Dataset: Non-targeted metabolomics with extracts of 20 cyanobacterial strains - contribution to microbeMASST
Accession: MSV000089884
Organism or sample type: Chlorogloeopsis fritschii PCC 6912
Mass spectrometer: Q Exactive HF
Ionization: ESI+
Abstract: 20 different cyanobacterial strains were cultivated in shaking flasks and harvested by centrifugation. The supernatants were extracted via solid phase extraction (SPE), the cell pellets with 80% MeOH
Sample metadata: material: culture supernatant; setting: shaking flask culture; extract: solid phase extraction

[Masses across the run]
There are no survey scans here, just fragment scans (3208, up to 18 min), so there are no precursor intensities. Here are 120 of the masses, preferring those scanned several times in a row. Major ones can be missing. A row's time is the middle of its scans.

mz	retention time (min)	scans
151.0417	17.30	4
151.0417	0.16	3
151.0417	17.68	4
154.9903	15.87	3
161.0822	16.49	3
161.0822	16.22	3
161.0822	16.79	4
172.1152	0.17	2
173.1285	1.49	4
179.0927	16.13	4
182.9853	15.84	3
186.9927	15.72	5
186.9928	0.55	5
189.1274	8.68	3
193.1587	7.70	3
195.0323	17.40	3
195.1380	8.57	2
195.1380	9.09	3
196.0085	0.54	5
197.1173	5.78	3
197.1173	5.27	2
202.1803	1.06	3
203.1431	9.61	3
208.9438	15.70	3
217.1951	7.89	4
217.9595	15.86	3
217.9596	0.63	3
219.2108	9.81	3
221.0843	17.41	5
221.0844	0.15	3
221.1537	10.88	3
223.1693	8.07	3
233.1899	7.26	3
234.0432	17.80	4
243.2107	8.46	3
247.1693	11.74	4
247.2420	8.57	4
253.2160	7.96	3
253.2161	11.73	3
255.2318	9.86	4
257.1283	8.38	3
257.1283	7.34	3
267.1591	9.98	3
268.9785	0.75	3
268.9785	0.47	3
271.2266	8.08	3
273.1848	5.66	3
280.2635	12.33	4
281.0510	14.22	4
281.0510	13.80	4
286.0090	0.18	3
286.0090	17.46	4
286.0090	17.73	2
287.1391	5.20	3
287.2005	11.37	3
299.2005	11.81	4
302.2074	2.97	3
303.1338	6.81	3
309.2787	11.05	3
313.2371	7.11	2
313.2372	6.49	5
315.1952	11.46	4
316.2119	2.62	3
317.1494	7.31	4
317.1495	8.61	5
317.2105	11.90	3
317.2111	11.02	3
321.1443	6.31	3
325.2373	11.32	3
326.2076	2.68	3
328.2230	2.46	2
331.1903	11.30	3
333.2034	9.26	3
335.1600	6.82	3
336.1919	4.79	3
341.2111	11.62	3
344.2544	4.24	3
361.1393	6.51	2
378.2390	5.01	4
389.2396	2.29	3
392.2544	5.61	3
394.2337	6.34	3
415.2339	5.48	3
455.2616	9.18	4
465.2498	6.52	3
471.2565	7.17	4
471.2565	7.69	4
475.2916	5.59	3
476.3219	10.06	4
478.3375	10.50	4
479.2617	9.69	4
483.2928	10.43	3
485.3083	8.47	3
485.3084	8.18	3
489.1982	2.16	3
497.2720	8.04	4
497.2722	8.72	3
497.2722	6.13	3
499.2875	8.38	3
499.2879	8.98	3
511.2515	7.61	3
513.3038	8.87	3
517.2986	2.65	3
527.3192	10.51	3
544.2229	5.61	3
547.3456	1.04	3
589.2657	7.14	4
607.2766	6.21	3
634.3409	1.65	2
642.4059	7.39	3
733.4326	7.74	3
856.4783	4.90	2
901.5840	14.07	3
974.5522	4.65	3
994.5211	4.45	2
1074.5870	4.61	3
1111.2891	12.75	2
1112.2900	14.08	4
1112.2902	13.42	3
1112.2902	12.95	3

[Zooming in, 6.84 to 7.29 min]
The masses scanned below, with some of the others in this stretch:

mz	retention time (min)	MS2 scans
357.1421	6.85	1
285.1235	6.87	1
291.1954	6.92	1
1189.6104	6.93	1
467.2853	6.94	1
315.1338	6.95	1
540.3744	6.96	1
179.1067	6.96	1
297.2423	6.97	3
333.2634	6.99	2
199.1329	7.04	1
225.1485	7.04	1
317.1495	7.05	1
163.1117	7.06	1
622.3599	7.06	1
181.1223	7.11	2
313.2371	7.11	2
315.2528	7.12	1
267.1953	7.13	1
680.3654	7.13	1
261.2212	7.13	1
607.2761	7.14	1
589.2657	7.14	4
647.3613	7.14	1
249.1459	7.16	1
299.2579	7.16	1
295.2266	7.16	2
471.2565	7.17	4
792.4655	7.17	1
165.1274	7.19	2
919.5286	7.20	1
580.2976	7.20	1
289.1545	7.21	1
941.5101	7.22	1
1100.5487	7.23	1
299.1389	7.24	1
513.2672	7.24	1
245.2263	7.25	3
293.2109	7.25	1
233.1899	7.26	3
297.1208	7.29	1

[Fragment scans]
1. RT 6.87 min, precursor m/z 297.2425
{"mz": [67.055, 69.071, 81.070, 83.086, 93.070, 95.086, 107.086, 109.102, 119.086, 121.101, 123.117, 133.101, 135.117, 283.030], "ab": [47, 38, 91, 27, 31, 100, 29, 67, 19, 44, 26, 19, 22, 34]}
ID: A weak lead: FA 18:1;O2, C18H34O4, [M+H-H2O]+.
Assigned peaks:
- 135.117 C10H15+
- 133.101 C10H13+
- 123.117 C9H15+
- 121.101 C9H13+
- 119.086 C9H11+
- 109.102 C8H13+
- 107.086 C8H11+
- 95.086 C7H11+
- 93.070 C7H9+
- 83.086 C6H11+
- 81.070 C6H9+
- 69.071 C5H9+
- 67.055 C5H7+

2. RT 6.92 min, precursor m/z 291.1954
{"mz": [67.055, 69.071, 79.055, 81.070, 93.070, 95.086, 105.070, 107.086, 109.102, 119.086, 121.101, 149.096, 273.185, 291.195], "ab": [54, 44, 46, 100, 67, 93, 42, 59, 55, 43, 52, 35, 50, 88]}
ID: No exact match. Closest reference: FA 18:3;O2 ([M+H-H2O]+ 293.2111), shifted by -2.0157 (-H2). Ion formula C18H27O3+. The scaffold is a hypothesis.
Assigned peaks:
- 291.195 C18H27O3+ precursor
- 273.185 C18H25O2+ (loss of H2O)
- 149.096 C10H13O+
- 121.101 C9H13+
- 119.086 C9H11+
- 109.102 C8H13+
- 107.086 C8H11+
- 105.070 C8H9+
- 95.086 C7H11+
- 93.070 C7H9+
- 81.070 C6H9+
- 79.055 C6H7+
- 69.071 C5H9+
- 67.055 C5H7+

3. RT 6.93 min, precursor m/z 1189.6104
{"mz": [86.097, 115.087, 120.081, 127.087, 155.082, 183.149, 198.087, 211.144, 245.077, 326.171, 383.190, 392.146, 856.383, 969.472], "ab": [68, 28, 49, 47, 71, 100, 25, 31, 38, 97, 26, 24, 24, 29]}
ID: Low-mass fragments fit 155.082 C7H11N2O2+, 127.087 C6H11N2O+, 120.081 C8H10N+, 115.087 C5H11N2O+, 86.097 C5H12N+.

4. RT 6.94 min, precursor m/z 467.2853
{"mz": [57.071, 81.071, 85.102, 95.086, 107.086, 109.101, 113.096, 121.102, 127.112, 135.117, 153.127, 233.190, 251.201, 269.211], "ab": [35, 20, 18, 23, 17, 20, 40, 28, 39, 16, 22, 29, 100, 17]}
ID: Candidate ion formulas, none certain: C22H43O10+, score 0.67. Top candidate: [M+H]+ of C22H42O10. Assuming C22H43O10+: fragments: 269.211 C16H29O3+, 251.201 C16H27O2+, 153.127 C10H17O+, 135.117 C10H15+, 127.112 C8H15O+, 121.102 C9H13+, 113.096 C7H13O+, 109.101 C8H13+, 107.086 C8H11+, 95.086 C7H11+, 85.102 C6H13+, 81.071 C6H9+, 57.071 C4H9+.

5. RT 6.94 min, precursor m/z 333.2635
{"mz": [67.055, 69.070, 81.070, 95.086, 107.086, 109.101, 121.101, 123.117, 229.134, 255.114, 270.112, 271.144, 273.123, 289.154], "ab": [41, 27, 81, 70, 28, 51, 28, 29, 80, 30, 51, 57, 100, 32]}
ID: Likely formula C18H36O5 ([M+H]+, ion C18H37O5+). Class: Fatty Acyls.
Assigned peaks:
- 123.117 C9H15+
- 121.101 C9H13+
- 109.101 C8H13+
- 107.086 C8H11+
- 95.086 C7H11+
- 81.070 C6H9+
- 69.070 C5H9+
- 67.055 C5H7+

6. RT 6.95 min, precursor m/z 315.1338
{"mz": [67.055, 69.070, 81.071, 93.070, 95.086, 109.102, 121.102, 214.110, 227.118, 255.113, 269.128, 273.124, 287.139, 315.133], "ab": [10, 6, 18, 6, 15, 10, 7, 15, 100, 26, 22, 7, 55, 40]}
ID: Likely formula C17H18N2O4 ([M+H]+, ion C17H19N2O4+). This scan alone may not settle the call.
Ranked candidates for C17H18N2O4 [M+H]+:
- C=CC1=C(C)C(=O)NC1=Cc1[nH]c(C=O)c(CCC(=O)O)c1C 0.16
- C=CC1=C(C)C(=Cc2[nH]c(C=O)c(CCC(=O)O)c2C)NC1=O 0.08
- none of these 0.76
Assigned peaks:
- 315.133 C17H19N2O4+ precursor
- 273.124 C15H17N2O3+ (loss of C2H2O)
- 255.113 C15H15N2O2+ (loss of C2H4O2)
- 227.118 C14H15N2O+ (loss of C3H4O3)
- 214.110 C13H14N2O+•
- 121.102 C9H13+
- 109.102 C8H13+
- 95.086 C7H11+
- 93.070 C7H9+
- 81.071 C6H9+
- 69.070 C5H9+
- 67.055 C5H7+

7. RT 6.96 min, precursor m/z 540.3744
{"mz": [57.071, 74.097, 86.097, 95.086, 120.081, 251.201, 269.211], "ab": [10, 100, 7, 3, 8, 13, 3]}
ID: Candidate ion formulas, none certain: C26H54NO10+, score 0.87. Assuming C26H54NO10+: peaks explained: 251.201 C16H27O2+, 57.071 C4H9+.

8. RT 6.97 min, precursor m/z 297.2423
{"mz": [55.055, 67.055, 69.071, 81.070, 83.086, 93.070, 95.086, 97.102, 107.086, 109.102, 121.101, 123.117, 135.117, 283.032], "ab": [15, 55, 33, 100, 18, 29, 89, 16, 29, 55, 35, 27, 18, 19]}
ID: A weak lead: FA 18:1;O2, C18H34O4, [M+H-H2O]+.
Assigned peaks:
- 135.117 C10H15+
- 123.117 C9H15+
- 121.101 C9H13+
- 109.102 C8H13+
- 107.086 C8H11+
- 97.102 C7H13+
- 95.086 C7H11+
- 93.070 C7H9+
- 83.086 C6H11+
- 81.070 C6H9+
- 69.071 C5H9+
- 67.055 C5H7+
- 55.055 C4H7+

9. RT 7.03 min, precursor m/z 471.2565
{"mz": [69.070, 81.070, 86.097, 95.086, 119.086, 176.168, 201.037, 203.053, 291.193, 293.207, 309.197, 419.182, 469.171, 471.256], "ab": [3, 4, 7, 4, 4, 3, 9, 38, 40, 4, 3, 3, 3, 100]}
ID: Losses from the precursor: C6H12O6 to 291.193. Low-mass fragments fit 119.086 C9H11+, 95.086 C7H11+, 86.097 C5H12N+, 81.070 C6H9+, 69.070 C5H9+.

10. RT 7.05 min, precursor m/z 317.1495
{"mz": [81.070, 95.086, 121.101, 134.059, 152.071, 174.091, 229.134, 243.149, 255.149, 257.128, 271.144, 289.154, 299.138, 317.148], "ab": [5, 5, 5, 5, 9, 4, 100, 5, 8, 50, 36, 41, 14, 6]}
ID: Likely formula C17H20N2O4 ([M+H]+, ion C17H21N2O4+). Class: Tetrapyrroles and derivatives.
Ranked candidates for C17H20N2O4 [M+H]+:
- CCC1=C(C)C(=O)NC1=Cc1[nH]c(C=O)c(CCC(=O)O)c1C (in silico) 0.11
- CCC1=C(C)C(=Cc2[nH]c(C=O)c(CCC(=O)O)c2C)NC1=O (in silico) 0.05
- none of these 0.84
Assigned peaks:
- 317.148 C17H21N2O4+ precursor
- 257.128 C15H17N2O2+ (loss of C2H4O2)
- 255.149 C16H19N2O+ (loss of CH2O3)
- 229.134 C14H17N2O+ (loss of C3H4O3)
- 174.091 C11H12NO+
- 152.071 C8H10NO2+
- 134.059 C8H8NO+
- 121.101 C9H13+
- 95.086 C7H11+
- 81.070 C6H9+

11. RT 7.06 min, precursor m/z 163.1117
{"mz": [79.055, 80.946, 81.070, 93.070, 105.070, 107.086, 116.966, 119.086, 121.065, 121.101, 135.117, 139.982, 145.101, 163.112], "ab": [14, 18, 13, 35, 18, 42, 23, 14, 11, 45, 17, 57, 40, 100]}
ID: Composition C11H15O+; not identified further.
Assigned peaks:
- 163.112 C11H15O+ precursor
- 145.101 C11H13+ (loss of H2O)
- 135.117 C10H15+ (loss of CO)
- 121.101 C9H13+ (loss of C2H2O)
- 121.065 C8H9O+ (loss of C3H6)
- 119.086 C9H11+ (loss of C2H4O)
- 107.086 C8H11+ (loss of C3H4O)
- 105.070 C8H9+ (loss of C3H6O)
- 93.070 C7H9+ (loss of C4H6O)
- 81.070 C6H9+ (loss of C5H6O)
- 79.055 C6H7+ (loss of C5H8O)

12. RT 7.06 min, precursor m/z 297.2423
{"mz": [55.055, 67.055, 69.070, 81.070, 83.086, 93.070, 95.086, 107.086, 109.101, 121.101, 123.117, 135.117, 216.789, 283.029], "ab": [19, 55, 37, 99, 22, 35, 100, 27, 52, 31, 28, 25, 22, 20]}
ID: A weak lead: FA 18:1;O2, C18H34O4, [M+H-H2O]+.
Assigned peaks:
- 135.117 C10H15+
- 123.117 C9H15+
- 121.101 C9H13+
- 109.101 C8H13+
- 107.086 C8H11+
- 95.086 C7H11+
- 93.070 C7H9+
- 83.086 C6H11+
- 81.070 C6H9+
- 69.070 C5H9+
- 67.055 C5H7+
- 55.055 C4H7+

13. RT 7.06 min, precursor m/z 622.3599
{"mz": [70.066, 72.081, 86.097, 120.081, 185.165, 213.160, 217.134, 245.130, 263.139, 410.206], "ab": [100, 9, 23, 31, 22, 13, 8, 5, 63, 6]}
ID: Best ion formula, uncertain: C34H48N5O6+.
Assigned peaks:
- 263.139 C14H19N2O3+
- 245.130 C14H17N2O2+
- 217.134 C13H17N2O+
- 213.160 C11H21N2O2+
- 185.165 C10H21N2O+
- 120.081 C8H10N+
- 86.097 C5H12N+
- 72.081 C4H10N+
- 70.066 C4H8N+

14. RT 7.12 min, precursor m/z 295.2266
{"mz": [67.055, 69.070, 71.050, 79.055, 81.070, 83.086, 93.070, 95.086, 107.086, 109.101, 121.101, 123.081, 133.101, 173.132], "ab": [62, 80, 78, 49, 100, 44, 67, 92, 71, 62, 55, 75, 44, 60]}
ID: Composition C18H31O3+; not identified further.
Assigned peaks:
- 133.101 C10H13+
- 123.081 C8H11O+
- 121.101 C9H13+
- 109.101 C8H13+
- 107.086 C8H11+
- 95.086 C7H11+
- 93.070 C7H9+
- 83.086 C6H11+
- 81.070 C6H9+
- 79.055 C6H7+
- 71.050 C4H7O+
- 69.070 C5H9+
- 67.055 C5H7+

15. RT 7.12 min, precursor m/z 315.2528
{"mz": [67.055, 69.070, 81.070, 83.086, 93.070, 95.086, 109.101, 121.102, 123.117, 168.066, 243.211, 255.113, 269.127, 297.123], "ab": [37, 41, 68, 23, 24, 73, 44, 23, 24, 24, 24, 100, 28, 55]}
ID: Composition C18H35O4+; not identified further.
Assigned peaks:
- 243.211 C18H27+
- 123.117 C9H15+
- 121.102 C9H13+
- 109.101 C8H13+
- 95.086 C7H11+
- 93.070 C7H9+
- 83.086 C6H11+
- 81.070 C6H9+
- 69.070 C5H9+
- 67.055 C5H7+

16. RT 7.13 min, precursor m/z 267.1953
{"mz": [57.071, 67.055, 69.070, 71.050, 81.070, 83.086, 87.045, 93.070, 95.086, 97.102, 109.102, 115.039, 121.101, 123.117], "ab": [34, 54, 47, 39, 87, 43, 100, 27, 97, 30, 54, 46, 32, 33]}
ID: Level 3: related to FA 18:2;O, with -C2H6 (-30.0470 Da). So [M+H]+ of C16H26O3. The link is tentative.
Assigned peaks:
- 123.117 C9H15+
- 121.101 C9H13+
- 109.102 C8H13+
- 97.102 C7H13+
- 95.086 C7H11+
- 93.070 C7H9+
- 83.086 C6H11+
- 81.070 C6H9+
- 71.050 C4H7O+
- 69.070 C5H9+
- 67.055 C5H7+
- 57.071 C4H9+

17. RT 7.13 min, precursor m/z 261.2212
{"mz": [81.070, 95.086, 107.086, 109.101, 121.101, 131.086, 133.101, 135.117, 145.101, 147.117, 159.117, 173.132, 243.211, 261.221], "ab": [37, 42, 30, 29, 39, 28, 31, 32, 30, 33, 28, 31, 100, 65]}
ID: A weak lead: FA 18:3, C18H30O2, [M+H-H2O]+.
Assigned peaks:
- 261.221 C18H29O+ precursor
- 243.211 C18H27+ (loss of H2O)
- 173.132 C13H17+ (loss of C5H12O)
- 159.117 C12H15+
- 147.117 C11H15+
- 145.101 C11H13+
- 135.117 C10H15+
- 133.101 C10H13+
- 131.086 C10H11+
- 121.101 C9H13+
- 109.101 C8H13+
- 107.086 C8H11+
- 95.086 C7H11+
- 81.070 C6H9+

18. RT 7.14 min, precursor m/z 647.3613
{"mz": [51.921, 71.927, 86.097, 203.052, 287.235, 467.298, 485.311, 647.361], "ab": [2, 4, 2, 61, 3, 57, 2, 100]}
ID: Likely formula C30H56O13 ([M+Na]+, ion C30H56NaO13+).
Ranked candidates for C30H56O13 [M+Na]+:
- CCCCCCC(O)CCCCCCCCCCC(=O)OCC1(OC2OC(CO)C(O)C(O)C2O)OC(CO)C(O)C1O 0.06
- CCCCCCCCCCCCCCCCC(C(=O)O)C1(OC2(CO)OC(CO)C(O)C2O)OC(CO)C(O)C(O)C1O 0.04
- none of these 0.90
Assigned peaks:
- 647.361 C30H56NaO13+ precursor
- 287.235 C18H32NaO+
- 203.052 C6H12NaO6+

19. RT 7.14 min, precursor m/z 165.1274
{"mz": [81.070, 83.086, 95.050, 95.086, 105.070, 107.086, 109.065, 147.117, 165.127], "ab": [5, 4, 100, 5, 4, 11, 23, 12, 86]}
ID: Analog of Cashmeran (CC1C(C)(C)C2=C(C(=O)CCC2)C1(C)C); mass difference -42.0470, -C3H6. Formula C11H16O, [M+H]+. The scaffold is a hypothesis.
Assigned peaks:
- 165.127 C11H17O+ precursor
- 147.117 C11H15+ (loss of H2O)
- 109.065 C7H9O+ (loss of C4H8)
- 107.086 C8H11+ (loss of C3H6O)
- 105.070 C8H9+ (loss of C3H8O)
- 95.086 C7H11+ (loss of C4H6O)
- 95.050 C6H7O+ (loss of C5H10)
- 83.086 C6H11+ (loss of C5H6O)
- 81.070 C6H9+ (loss of C5H8O)

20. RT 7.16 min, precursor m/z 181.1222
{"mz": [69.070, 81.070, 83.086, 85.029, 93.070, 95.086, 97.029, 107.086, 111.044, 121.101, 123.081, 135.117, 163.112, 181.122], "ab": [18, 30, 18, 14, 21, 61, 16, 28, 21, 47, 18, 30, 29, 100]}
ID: Composition C11H17O2+; not identified further.
Assigned peaks:
- 181.122 C11H17O2+ precursor
- 163.112 C11H15O+ (loss of H2O)
- 135.117 C10H15+ (loss of CH2O2)
- 123.081 C8H11O+ (loss of C3H6O)
- 121.101 C9H13+ (loss of C2H4O2)
- 111.044 C6H7O2+ (loss of C5H10)
- 107.086 C8H11+ (loss of C3H6O2)
- 97.029 C5H5O2+ (loss of C6H12)
- 95.086 C7H11+ (loss of C4H6O2)
- 93.070 C7H9+ (loss of C4H8O2)
- 85.029 C4H5O2+ (loss of C7H12)
- 83.086 C6H11+ (loss of C5H6O2)
- 81.070 C6H9+
- 69.070 C5H9+

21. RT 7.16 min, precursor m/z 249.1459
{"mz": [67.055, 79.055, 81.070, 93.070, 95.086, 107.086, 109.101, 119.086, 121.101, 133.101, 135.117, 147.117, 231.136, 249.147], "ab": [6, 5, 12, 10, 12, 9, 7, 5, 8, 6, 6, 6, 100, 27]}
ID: Losses from the precursor: H2O to 231.136. Low-mass fragments fit 135.117 C10H15+, 121.101 C9H13+, 109.101 C8H13+, 107.086 C8H11+, 95.086 C7H11+, 93.070 C7H9+, 81.070 C6H9+, 79.055 C6H7+, 67.055 C5H7+. Candidate ion formulas, none certain: C13H22NaO3+, score 0.28.

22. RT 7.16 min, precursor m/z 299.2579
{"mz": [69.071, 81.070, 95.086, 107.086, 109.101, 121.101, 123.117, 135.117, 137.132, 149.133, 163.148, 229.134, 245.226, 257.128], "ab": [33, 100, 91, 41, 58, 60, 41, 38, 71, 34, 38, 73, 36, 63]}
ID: Likely formula C18H34O3 ([M+H]+, ion C18H35O3+).
Assigned peaks:
- 245.226 C18H29+ (loss of 3 H2O)
- 163.148 C12H19+
- 149.133 C11H17+
- 137.132 C10H17+
- 135.117 C10H15+
- 123.117 C9H15+
- 121.101 C9H13+
- 109.101 C8H13+
- 107.086 C8H11+
- 95.086 C7H11+
- 81.070 C6H9+
- 69.071 C5H9+

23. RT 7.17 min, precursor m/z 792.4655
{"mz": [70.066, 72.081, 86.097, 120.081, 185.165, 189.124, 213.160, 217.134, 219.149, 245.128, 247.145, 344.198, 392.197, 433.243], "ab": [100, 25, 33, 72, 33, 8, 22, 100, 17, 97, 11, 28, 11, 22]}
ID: Best ion formula, uncertain: C42H62N7O8+.
Assigned peaks:
- 392.197 C23H26N3O3+
- 344.198 C19H26N3O3+
- 247.145 C14H19N2O2+
- 245.128 C14H17N2O2+
- 219.149 C13H19N2O+
- 217.134 C13H17N2O+
- 213.160 C11H21N2O2+
- 189.124 C8H17N2O3+
- 185.165 C10H21N2O+
- 120.081 C8H10N+
- 86.097 C5H12N+
- 72.081 C4H10N+
- 70.066 C4H8N+

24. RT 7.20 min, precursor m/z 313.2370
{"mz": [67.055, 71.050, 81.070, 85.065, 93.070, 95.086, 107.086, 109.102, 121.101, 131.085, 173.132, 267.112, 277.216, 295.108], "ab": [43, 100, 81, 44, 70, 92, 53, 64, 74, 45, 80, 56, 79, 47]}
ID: Composition C18H33O4+; not identified further.
Assigned peaks:
- 131.085 C10H11+
- 121.101 C9H13+
- 109.102 C8H13+
- 107.086 C8H11+
- 95.086 C7H11+
- 93.070 C7H9+
- 85.065 C5H9O+
- 81.070 C6H9+
- 71.050 C4H7O+
- 67.055 C5H7+

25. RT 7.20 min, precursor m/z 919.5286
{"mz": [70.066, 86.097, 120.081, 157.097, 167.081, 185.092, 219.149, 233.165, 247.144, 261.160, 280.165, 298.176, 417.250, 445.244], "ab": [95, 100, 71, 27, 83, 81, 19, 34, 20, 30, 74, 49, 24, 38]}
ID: Low-mass fragments fit 157.097 C7H13N2O2+, 120.081 C8H10N+, 86.097 C5H12N+, 70.066 C4H8N+.

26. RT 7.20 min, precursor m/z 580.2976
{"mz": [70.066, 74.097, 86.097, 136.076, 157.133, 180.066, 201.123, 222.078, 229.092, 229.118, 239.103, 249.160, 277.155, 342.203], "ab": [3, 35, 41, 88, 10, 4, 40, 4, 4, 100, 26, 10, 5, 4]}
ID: Likely formula C27H41N5O9 ([M+H]+, ion C27H42N5O9+). Class: Polypeptides.
Assigned peaks:
- 277.155 C15H21N2O3+
- 249.160 C14H21N2O2+
- 239.103 C11H15N2O4+
- 229.118 C10H17N2O4+
- 201.123 C9H17N2O3+
- 180.066 C9H10NO3+
- 136.076 C8H10NO+
- 86.097 C5H12N+
- 74.097 C4H12N+

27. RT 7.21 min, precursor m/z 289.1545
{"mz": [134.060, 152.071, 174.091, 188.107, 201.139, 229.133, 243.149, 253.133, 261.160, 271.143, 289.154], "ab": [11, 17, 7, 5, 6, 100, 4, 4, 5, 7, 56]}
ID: Composition C16H21N2O3+; not identified further.
Assigned peaks:
- 289.154 C16H21N2O3+ precursor
- 261.160 C15H21N2O2+ (loss of CO)
- 229.133 C14H17N2O+ (loss of C2H4O2)
- 201.139 C13H17N2+ (loss of C3H4O3)
- 188.107 C12H14NO+
- 174.091 C11H12NO+
- 152.071 C8H10NO2+
- 134.060 C8H8NO+

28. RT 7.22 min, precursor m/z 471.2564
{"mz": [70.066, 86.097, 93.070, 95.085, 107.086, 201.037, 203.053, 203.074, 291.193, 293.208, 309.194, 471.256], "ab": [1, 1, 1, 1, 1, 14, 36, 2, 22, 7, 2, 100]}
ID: Likely formula C22H40O9 ([M+Na]+, ion C22H40NaO9+).
Assigned peaks:
- 471.256 C22H40NaO9+ precursor
- 291.193 C16H28NaO3+
- 203.053 C6H12NaO6+
- 201.037 C6H10NaO6+

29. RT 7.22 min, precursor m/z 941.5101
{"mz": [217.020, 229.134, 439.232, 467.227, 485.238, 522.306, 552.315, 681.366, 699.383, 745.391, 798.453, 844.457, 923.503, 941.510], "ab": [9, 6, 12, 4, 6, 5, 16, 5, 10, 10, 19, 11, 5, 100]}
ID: Losses from the precursor: H2O to 923.503.

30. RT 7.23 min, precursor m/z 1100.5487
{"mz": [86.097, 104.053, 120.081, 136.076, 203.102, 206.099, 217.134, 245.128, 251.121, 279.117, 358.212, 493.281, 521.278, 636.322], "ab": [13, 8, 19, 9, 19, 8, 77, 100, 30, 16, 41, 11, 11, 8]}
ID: Low-mass fragments fit 136.076 C8H10NO+, 120.081 C8H10N+, 86.097 C5H12N+.

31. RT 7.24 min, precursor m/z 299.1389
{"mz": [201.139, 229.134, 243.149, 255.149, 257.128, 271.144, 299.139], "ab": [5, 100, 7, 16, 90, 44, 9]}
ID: Composition C17H19N2O3+; not identified further.
Assigned peaks:
- 299.139 C17H19N2O3+ precursor
- 271.144 C16H19N2O2+ (loss of CO)
- 257.128 C15H17N2O2+ (loss of C2H2O)
- 255.149 C16H19N2O+ (loss of CO2)
- 243.149 C15H19N2O+ (loss of C2O2)
- 229.134 C14H17N2O+ (loss of C3H2O2)
- 201.139 C13H17N2+ (loss of C4H2O3)

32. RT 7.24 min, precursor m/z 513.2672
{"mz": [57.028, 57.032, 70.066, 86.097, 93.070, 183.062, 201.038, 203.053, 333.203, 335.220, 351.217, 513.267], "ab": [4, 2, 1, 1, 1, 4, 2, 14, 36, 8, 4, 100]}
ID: Likely formula C24H42O10 ([M+Na]+, ion C24H42NaO10+).

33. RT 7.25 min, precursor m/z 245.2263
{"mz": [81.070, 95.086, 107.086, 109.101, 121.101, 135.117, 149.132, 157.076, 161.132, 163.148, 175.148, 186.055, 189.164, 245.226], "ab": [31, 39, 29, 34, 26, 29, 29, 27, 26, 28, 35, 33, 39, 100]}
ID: Composition C18H29+; not identified further.
Assigned peaks:
- 245.226 C18H29+ precursor
- 189.164 C14H21+ (loss of C4H8)
- 175.148 C13H19+ (loss of C5H10)
- 163.148 C12H19+ (loss of C6H10)
- 161.132 C12H17+ (loss of C6H12)
- 149.132 C11H17+ (loss of C7H12)
- 135.117 C10H15+
- 121.101 C9H13+
- 109.101 C8H13+
- 107.086 C8H11+
- 95.086 C7H11+
- 81.070 C6H9+

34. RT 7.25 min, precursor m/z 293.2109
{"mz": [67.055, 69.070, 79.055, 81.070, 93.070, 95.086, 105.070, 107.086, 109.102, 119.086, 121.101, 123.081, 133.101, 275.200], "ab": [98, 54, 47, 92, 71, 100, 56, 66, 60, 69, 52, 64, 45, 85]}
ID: Composition C18H29O3+; not identified further. Class: Fatty Acyls.
Assigned peaks:
- 133.101 C10H13+
- 123.081 C8H11O+
- 121.101 C9H13+
- 119.086 C9H11+
- 109.102 C8H13+
- 107.086 C8H11+
- 105.070 C8H9+
- 95.086 C7H11+
- 93.070 C7H9+
- 81.070 C6H9+
- 79.055 C6H7+
- 69.070 C5H9+
- 67.055 C5H7+

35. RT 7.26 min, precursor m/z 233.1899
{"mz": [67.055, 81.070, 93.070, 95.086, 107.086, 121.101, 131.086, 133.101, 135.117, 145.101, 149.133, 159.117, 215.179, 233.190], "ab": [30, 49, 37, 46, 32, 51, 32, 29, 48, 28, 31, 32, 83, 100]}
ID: Composition C16H25O+; not identified further.
Assigned peaks:
- 233.190 C16H25O+ precursor
- 215.179 C16H23+ (loss of H2O)
- 159.117 C12H15+ (loss of C4H10O)
- 149.133 C11H17+ (loss of C5H8O)
- 145.101 C11H13+ (loss of C5H12O)
- 135.117 C10H15+ (loss of C6H10O)
- 133.101 C10H13+
- 131.086 C10H11+
- 121.101 C9H13+
- 107.086 C8H11+
- 95.086 C7H11+
- 93.070 C7H9+
- 81.070 C6H9+
- 67.055 C5H7+

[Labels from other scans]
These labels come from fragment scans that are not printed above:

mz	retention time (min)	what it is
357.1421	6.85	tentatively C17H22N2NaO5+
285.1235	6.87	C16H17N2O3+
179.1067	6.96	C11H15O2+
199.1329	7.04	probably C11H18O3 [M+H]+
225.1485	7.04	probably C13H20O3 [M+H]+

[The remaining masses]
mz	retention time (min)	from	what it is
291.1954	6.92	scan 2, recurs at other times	C18H27O3+ (perhaps background, or a peak's tail)
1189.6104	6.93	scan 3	not assigned
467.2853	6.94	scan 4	not assigned
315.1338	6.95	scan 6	probably C17H18N2O4 [M+H]+
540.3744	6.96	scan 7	not assigned
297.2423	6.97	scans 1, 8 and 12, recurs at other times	tentatively FA 18:1;O2, C18H34O4 [M+H-H2O]+ (perhaps background, or a peak's tail)
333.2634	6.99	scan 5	probably C18H36O5 [M+H]+
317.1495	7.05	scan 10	probably C17H20N2O4 [M+H]+
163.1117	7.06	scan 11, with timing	probably [M+H-2H2O]+ of the molecule that gives 199.1329 (C11H18O3)
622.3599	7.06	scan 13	tentatively C34H48N5O6+
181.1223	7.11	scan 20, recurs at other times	C11H17O2+ (perhaps background, or a peak's tail)
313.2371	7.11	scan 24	C18H33O4+
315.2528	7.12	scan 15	C18H35O4+
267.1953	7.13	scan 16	probably C16H26O3 [M+H]+
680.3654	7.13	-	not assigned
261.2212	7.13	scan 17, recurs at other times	tentatively FA 18:3, C18H30O2 [M+H-H2O]+ (perhaps background, or a peak's tail)
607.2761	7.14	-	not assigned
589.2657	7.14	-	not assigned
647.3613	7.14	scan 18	probably C30H56O13 [M+Na]+
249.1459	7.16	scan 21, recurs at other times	not assigned (perhaps background, or a peak's tail)
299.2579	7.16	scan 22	probably C18H34O3 [M+H]+
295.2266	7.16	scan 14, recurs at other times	C18H31O3+ (perhaps background, or a peak's tail)
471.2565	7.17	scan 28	probably C22H40O9 [M+Na]+
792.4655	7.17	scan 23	tentatively C42H62N7O8+
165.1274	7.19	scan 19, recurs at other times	probably C11H16O [M+H]+ (perhaps background, or a peak's tail)
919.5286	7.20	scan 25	not assigned
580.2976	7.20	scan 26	probably C27H41N5O9 [M+H]+
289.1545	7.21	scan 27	C16H21N2O3+
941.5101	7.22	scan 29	not assigned
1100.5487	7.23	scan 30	not assigned
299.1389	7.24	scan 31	C17H19N2O3+
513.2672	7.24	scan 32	probably C24H42O10 [M+Na]+
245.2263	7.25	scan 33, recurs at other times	C18H29+ (perhaps background, or a peak's tail)
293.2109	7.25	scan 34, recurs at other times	C18H29O3+ (perhaps background, or a peak's tail)
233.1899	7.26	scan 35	C16H25O+
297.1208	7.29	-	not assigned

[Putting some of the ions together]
- At 7.04 min, 2 masses probably come from one molecule, C11H18O3: 199.1329 [M+H]+ and 163.1117 [M+H-2H2O]+.